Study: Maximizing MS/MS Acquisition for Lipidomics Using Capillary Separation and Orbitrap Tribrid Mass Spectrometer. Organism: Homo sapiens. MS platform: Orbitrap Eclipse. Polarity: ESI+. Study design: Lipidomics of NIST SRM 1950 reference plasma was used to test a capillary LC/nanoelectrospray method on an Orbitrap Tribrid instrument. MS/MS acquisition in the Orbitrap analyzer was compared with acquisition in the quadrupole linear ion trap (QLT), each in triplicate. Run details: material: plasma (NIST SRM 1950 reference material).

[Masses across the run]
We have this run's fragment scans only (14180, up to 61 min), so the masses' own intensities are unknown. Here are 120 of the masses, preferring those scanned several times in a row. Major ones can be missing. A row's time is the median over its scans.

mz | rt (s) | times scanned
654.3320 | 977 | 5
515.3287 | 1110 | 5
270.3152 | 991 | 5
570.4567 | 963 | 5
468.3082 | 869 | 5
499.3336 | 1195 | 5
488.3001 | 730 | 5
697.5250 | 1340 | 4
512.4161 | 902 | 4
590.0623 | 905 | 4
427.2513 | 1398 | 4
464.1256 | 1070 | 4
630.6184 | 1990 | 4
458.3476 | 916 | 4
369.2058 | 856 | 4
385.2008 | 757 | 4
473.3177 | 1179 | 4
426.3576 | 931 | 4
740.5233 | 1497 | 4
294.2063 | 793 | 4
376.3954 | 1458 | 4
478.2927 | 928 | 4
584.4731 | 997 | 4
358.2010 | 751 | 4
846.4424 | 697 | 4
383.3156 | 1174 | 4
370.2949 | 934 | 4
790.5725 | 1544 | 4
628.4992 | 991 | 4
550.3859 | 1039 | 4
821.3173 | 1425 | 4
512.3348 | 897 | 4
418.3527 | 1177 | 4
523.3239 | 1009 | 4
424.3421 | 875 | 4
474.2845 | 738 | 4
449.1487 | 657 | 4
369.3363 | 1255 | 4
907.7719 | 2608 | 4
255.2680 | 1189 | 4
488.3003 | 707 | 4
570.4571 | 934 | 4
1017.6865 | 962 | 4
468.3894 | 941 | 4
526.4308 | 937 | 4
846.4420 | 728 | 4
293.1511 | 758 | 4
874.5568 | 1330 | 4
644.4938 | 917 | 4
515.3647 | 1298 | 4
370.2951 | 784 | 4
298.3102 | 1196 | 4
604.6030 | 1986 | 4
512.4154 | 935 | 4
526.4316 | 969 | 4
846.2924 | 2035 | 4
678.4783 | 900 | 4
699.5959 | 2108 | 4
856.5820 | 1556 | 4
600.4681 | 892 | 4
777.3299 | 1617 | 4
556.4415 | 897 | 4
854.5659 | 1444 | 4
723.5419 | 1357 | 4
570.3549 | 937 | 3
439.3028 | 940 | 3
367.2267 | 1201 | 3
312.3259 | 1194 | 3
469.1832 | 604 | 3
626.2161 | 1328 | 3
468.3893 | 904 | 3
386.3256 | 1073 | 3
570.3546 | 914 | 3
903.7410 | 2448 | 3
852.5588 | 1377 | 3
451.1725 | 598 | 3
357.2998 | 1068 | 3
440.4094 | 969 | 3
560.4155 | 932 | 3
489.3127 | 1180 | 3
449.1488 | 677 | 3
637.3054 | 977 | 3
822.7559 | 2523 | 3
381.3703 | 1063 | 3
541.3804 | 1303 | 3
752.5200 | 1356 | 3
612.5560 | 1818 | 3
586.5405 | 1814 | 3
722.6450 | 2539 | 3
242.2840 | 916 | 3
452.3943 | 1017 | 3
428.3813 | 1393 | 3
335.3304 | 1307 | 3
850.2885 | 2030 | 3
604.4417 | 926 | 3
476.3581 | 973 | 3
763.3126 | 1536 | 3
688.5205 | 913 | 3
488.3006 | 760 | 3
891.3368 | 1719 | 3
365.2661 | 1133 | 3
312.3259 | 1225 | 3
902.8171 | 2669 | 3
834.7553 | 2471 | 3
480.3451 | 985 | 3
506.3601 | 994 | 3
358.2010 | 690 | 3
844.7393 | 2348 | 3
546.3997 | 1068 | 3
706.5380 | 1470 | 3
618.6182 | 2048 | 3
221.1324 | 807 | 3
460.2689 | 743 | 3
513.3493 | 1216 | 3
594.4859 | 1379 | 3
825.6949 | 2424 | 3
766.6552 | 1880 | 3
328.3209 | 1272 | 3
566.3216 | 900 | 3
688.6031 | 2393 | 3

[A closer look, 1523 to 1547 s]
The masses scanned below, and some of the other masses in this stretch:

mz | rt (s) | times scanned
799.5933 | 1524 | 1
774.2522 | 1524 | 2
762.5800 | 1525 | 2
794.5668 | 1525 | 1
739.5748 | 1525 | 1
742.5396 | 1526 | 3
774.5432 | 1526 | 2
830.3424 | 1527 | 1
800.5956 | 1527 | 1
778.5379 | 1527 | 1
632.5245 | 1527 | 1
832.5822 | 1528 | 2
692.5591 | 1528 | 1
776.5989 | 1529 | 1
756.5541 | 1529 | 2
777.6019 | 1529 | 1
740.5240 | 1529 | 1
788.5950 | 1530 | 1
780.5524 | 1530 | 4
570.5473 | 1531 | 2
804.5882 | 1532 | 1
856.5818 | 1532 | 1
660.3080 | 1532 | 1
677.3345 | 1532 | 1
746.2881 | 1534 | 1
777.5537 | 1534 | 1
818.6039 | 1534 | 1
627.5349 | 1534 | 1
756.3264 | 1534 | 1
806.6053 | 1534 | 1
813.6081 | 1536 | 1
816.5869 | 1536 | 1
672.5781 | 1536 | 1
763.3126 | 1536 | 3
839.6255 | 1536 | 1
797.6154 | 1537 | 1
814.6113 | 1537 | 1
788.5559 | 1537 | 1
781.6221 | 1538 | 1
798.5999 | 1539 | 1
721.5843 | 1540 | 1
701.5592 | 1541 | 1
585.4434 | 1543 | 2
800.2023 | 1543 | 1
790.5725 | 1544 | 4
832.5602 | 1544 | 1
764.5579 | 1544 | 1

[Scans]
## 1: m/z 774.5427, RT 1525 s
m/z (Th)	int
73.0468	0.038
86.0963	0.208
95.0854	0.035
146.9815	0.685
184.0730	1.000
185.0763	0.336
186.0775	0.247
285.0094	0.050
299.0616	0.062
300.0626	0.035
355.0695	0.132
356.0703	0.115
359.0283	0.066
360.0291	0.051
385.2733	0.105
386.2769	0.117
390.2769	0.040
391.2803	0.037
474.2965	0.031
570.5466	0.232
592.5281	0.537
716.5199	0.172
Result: Tentative composition C45H77NO7P+.

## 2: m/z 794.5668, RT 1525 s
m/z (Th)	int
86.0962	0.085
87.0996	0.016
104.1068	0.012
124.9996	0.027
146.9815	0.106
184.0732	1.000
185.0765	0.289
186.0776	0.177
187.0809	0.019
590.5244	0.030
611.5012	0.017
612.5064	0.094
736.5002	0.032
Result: C45H81NO8P+; most likely C45H80NO8P as [M+H]+. No structure assigned. Likely class: Glycerophospholipids.
Annotated peaks:
m/z 184.0732 C5H15NO4P+
m/z 86.0962 C5H12N+

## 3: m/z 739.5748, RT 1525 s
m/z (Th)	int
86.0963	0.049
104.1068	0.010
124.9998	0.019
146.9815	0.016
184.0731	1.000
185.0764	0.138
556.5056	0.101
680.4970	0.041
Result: Tentative composition C40H81N2NaO6P+. Another ion of the same compound would help confirm this.
Annotated peaks:
m/z 680.4970 C37H72NNaO6P+
m/z 86.0963 C5H12N+

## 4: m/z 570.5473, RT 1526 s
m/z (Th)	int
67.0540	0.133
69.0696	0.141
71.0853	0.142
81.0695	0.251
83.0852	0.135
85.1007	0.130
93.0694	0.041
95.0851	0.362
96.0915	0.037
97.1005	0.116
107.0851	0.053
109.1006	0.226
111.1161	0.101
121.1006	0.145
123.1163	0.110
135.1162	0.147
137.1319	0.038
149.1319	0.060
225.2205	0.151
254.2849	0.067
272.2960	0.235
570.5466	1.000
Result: Low-mass fragments fit 149.1319 C11H17+, 137.1319 C10H17+, 135.1162 C10H15+, 123.1163 C9H15+, 121.1006 C9H13+, 111.1161 C8H15+, 109.1006 C8H13+, 107.0851 C8H11+, 97.1005 C7H13+, 95.0851 C7H11+, 93.0694 C7H9+, 85.1007 C6H13+, 83.0852 C6H11+, 81.0695 C6H9+, 71.0853 C5H11+, 69.0696 C5H9+, 67.0540 C5H7+.

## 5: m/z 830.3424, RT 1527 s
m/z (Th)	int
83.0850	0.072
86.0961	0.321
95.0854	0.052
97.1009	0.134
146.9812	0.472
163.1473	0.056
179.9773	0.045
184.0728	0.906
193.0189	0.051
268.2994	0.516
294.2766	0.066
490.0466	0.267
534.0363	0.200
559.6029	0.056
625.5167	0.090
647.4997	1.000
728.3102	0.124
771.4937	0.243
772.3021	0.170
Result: Low-mass fragments fit 163.1473 C12H19+, 97.1009 C7H13+, 95.0854 C7H11+, 86.0961 C5H12N+, 83.0850 C6H11+.

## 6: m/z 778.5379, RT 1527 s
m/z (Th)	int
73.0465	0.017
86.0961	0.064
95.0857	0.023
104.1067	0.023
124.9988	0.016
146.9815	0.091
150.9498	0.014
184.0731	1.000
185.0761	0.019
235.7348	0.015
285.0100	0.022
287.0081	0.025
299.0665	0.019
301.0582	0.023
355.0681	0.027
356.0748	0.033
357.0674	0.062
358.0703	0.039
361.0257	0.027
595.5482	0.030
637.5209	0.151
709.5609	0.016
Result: The ion is C44H77NO8P+. Likely class: Glycerophospholipids.
Annotated peaks:
m/z 184.0731 C5H15NO4P+
m/z 86.0961 C5H12N+

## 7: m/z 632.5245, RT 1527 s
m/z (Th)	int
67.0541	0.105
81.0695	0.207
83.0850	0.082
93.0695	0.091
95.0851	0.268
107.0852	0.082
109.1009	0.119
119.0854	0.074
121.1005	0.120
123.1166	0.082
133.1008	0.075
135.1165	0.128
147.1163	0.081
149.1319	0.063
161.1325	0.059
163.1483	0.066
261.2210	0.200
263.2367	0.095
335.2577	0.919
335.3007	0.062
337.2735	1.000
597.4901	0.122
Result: diacylglycerol; DG 18:2_18:3; C39H66O5; [M+NH4]+.
Annotated peaks:
m/z 337.2735 C21H37O3+
m/z 335.2577 C21H35O3+
m/z 263.2367 C18H31O+
m/z 261.2210 C18H29O+
m/z 163.1483 C12H19+
m/z 161.1325 C12H17+
m/z 149.1319 C11H17+
m/z 147.1163 C11H15+
m/z 135.1165 C10H15+
m/z 133.1008 C10H13+
m/z 123.1166 C9H15+
m/z 121.1005 C9H13+
m/z 119.0854 C9H11+
m/z 109.1009 C8H13+
m/z 107.0852 C8H11+
m/z 95.0851 C7H11+
m/z 93.0695 C7H9+
m/z 83.0850 C6H11+
m/z 81.0695 C6H9+
m/z 67.0541 C5H7+

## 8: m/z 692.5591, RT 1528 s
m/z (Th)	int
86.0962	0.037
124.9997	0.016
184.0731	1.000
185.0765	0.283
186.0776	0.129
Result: Lipid: PC O-30:0 (C38H78NO7P, [M+H]+). Sum composition; the individual chains are not resolved.
Annotated peaks:
m/z 184.0731 C5H15NO4P+

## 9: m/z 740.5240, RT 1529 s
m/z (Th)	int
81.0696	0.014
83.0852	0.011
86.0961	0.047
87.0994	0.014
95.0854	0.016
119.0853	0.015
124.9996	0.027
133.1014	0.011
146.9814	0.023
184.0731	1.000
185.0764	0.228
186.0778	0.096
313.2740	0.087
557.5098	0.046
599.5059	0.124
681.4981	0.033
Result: The ion is C41H75NO8P+. Likely class: Glycerophospholipids.
Annotated peaks:
m/z 184.0731 C5H15NO4P+
m/z 86.0961 C5H12N+

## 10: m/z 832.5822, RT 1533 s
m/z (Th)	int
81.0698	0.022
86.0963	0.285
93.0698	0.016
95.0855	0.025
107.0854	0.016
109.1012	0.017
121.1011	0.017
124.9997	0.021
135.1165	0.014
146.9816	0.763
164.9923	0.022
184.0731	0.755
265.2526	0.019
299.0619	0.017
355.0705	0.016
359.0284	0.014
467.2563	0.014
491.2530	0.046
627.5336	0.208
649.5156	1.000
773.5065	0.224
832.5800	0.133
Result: C46H84NNaO8P+; most likely C46H84NO8P as [M+Na]+. No structure assigned. Likely class: Glycerophospholipids.
Annotated peaks:
m/z 832.5800 precursor
m/z 773.5065 C43H75NaO8P+
m/z 627.5336 C41H71O4+
m/z 491.2530 C25H41NaO6P+
m/z 146.9816 C2H5NaO4P+
m/z 86.0963 C5H12N+

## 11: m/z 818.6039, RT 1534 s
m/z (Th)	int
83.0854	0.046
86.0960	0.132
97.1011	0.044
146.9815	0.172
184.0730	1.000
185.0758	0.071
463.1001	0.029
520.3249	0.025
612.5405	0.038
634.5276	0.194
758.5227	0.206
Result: C48H85NO7P+; most likely C48H84NO7P as [M+H]+. No structure assigned. Likely class: Glycerophospholipids.
Annotated peaks:
m/z 758.5227 C45H75O7P+•
m/z 184.0730 C5H15NO4P+
m/z 97.1011 C7H13+
m/z 86.0960 C5H12N+
m/z 83.0854 C6H11+

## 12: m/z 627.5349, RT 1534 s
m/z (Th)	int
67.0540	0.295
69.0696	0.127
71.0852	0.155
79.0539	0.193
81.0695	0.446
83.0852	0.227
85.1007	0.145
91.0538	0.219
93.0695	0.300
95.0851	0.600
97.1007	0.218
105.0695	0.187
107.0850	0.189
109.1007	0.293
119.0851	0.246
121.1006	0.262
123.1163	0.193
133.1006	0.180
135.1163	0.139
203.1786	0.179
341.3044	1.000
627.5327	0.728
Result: The ion is C41H71O4+. Likely class: Glycerolipids.
Annotated peaks:
m/z 627.5327 precursor
m/z 341.3044 C21H41O3+
m/z 203.1786 C15H23+
m/z 135.1163 C10H15+
m/z 133.1006 C10H13+
m/z 123.1163 C9H15+
m/z 121.1006 C9H13+
m/z 119.0851 C9H11+
m/z 109.1007 C8H13+
m/z 107.0850 C8H11+
m/z 105.0695 C8H9+
m/z 97.1007 C7H13+
m/z 95.0851 C7H11+
m/z 93.0695 C7H9+
m/z 91.0538 C7H7+
m/z 85.1007 C6H13+
m/z 83.0852 C6H11+
m/z 81.0695 C6H9+
m/z 79.0539 C6H7+
m/z 71.0852 C5H11+
m/z 69.0696 C5H9+
m/z 67.0540 C5H7+

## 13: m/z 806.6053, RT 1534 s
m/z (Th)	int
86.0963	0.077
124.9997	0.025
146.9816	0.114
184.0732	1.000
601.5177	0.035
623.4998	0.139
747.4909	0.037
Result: C47H85NO7P+; most likely C47H84NO7P as [M+H]+. No structure assigned. Likely class: Glycerophospholipids.
Annotated peaks:
m/z 184.0732 C5H15NO4P+
m/z 86.0963 C5H12N+

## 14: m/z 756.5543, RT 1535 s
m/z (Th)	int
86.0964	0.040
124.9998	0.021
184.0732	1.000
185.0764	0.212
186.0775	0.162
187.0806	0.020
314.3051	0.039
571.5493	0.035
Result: Level 3: PC 34:3 | C42H78NO8P | [M+H]+.
Annotated peaks:
m/z 184.0732 C5H15NO4P+

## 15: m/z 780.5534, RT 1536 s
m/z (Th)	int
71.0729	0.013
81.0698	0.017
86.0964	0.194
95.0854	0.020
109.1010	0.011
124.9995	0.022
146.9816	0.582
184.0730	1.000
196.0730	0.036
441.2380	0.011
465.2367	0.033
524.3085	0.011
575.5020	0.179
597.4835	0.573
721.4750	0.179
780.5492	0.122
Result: The ion is C42H80NNaO8P+. Likely class: Glycerophospholipids.
Annotated peaks:
m/z 780.5492 precursor
m/z 721.4750 C39H71NaO8P+
m/z 575.5020 C37H67O4+
m/z 146.9816 C2H5NaO4P+
m/z 86.0964 C5H12N+

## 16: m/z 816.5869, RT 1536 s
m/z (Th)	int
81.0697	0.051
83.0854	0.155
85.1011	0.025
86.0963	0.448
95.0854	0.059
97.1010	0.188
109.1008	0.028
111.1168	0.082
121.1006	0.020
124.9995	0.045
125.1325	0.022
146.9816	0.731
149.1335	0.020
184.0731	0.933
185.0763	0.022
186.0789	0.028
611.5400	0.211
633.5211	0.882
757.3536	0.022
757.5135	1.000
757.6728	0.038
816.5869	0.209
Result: The ion is C46H84NNaO7P+. Likely class: Glycerophospholipids.
Annotated peaks:
m/z 816.5869 precursor
m/z 757.5135 C43H75NaO7P+
m/z 146.9816 C2H5NaO4P+
m/z 111.1168 C8H15+
m/z 97.1010 C7H13+
m/z 95.0854 C7H11+
m/z 86.0963 C5H12N+
m/z 83.0854 C6H11+
m/z 81.0697 C6H9+

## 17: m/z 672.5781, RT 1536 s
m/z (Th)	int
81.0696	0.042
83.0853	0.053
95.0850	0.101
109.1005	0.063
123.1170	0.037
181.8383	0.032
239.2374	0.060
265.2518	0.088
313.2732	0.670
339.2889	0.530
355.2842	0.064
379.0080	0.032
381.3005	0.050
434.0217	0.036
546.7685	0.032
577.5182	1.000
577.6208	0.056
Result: The ion is C39H78NO7+.
Annotated peaks:
m/z 577.5182 C37H69O4+
m/z 355.2842 C21H39O4+
m/z 339.2889 C21H39O3+
m/z 313.2732 C19H37O3+
m/z 265.2518 C18H33O+
m/z 109.1005 C8H13+
m/z 95.0850 C7H11+
m/z 83.0853 C6H11+
m/z 81.0696 C6H9+

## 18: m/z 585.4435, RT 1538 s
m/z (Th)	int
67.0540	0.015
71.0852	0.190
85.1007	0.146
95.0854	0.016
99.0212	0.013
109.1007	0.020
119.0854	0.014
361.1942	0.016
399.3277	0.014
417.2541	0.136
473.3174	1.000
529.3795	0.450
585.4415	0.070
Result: C37H62O3P+; most likely C37H61O3P as [M+H]+. No structure assigned. Likely class: Benzene and substituted derivatives.
Annotated peaks:
m/z 585.4415 precursor
m/z 529.3795 C33H54O3P+
m/z 473.3174 C29H46O3P+
m/z 417.2541 C25H38O3P+
m/z 85.1007 C6H13+
m/z 71.0852 C5H11+

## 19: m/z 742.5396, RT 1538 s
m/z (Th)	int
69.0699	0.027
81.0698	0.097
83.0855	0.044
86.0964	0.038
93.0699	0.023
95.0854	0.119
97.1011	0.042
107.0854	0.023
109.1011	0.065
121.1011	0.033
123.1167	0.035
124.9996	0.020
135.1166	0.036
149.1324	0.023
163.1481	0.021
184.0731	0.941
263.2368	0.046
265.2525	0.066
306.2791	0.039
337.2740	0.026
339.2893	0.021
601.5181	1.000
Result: The ion is C41H77NO8P+. Likely class: Glycerophospholipids.
Annotated peaks:
m/z 601.5181 C39H69O4+
m/z 265.2525 C18H33O+
m/z 263.2368 C18H31O+
m/z 184.0731 C5H15NO4P+
m/z 109.1011 C8H13+
m/z 97.1011 C7H13+
m/z 95.0854 C7H11+
m/z 83.0855 C6H11+
m/z 81.0698 C6H9+

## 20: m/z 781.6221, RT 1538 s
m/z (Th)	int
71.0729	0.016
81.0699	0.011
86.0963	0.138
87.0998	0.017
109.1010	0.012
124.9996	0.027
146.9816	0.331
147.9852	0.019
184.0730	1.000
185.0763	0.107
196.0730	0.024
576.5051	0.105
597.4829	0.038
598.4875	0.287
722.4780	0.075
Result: [M+H]+ of SM 40:4;O2, C45H85N2O6P.
Annotated peaks:
m/z 184.0730 C5H15NO4P+
m/z 86.0963 C5H12N+

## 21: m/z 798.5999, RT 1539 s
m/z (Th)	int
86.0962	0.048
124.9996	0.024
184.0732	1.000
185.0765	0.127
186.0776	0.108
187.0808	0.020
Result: The ion is C45H85NO8P+. Likely class: Glycerophospholipids.
Annotated peaks:
m/z 184.0732 C5H15NO4P+
m/z 86.0962 C5H12N+

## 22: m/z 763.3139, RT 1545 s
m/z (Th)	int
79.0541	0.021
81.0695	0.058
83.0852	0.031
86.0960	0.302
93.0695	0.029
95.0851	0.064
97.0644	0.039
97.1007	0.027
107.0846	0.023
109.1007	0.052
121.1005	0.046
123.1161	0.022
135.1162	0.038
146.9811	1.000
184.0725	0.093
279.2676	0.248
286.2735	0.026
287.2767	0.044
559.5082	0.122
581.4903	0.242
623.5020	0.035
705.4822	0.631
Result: Low-mass fragments fit 109.1007 C8H13+, 95.0851 C7H11+, 86.0960 C5H12N+, 81.0695 C6H9+.

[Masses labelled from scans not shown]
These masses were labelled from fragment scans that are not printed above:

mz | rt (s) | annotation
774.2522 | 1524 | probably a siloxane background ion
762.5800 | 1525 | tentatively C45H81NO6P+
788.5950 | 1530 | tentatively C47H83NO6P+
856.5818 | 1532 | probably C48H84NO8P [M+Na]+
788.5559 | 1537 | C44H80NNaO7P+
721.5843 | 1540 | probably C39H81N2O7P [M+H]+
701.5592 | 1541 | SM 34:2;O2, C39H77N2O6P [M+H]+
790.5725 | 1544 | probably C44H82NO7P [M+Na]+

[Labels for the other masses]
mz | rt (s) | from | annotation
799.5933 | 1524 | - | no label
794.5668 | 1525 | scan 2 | probably C45H80NO8P [M+H]+
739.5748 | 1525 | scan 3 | tentatively C40H81N2NaO6P+
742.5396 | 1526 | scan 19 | C41H77NO8P+
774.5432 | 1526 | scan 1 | tentatively C45H77NO7P+
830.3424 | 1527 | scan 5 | no label
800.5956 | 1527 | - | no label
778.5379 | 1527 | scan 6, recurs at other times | C44H77NO8P+ (perhaps background, or a peak's tail)
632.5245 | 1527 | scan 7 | DG 18:2_18:3, C39H66O5 [M+NH4]+
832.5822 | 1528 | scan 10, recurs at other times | probably C46H84NO8P [M+Na]+ (perhaps background, or a peak's tail)
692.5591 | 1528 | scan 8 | PC O-30:0, C38H78NO7P [M+H]+
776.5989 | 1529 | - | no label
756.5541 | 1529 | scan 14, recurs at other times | PC 34:3, C42H78NO8P [M+H]+ (perhaps background, or a peak's tail)
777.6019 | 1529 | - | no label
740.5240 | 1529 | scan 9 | C41H75NO8P+
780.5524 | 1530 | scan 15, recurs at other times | C42H80NNaO8P+ (perhaps background, or a peak's tail)
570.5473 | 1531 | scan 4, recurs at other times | no label (perhaps background, or a peak's tail)
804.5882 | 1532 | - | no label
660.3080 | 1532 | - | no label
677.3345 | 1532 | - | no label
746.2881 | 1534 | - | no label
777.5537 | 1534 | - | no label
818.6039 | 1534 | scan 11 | probably C48H84NO7P [M+H]+
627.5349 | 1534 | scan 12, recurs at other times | C41H71O4+ (perhaps background, or a peak's tail)
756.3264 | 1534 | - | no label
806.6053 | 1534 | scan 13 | probably C47H84NO7P [M+H]+
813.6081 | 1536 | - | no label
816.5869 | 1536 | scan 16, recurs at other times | C46H84NNaO7P+ (perhaps background, or a peak's tail)
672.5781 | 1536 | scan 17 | C39H78NO7+
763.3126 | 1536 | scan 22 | no label
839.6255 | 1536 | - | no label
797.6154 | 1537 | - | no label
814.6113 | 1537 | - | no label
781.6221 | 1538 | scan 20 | SM 40:4;O2, C45H85N2O6P [M+H]+
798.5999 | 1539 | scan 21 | C45H85NO8P+
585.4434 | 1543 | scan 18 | probably C37H61O3P [M+H]+
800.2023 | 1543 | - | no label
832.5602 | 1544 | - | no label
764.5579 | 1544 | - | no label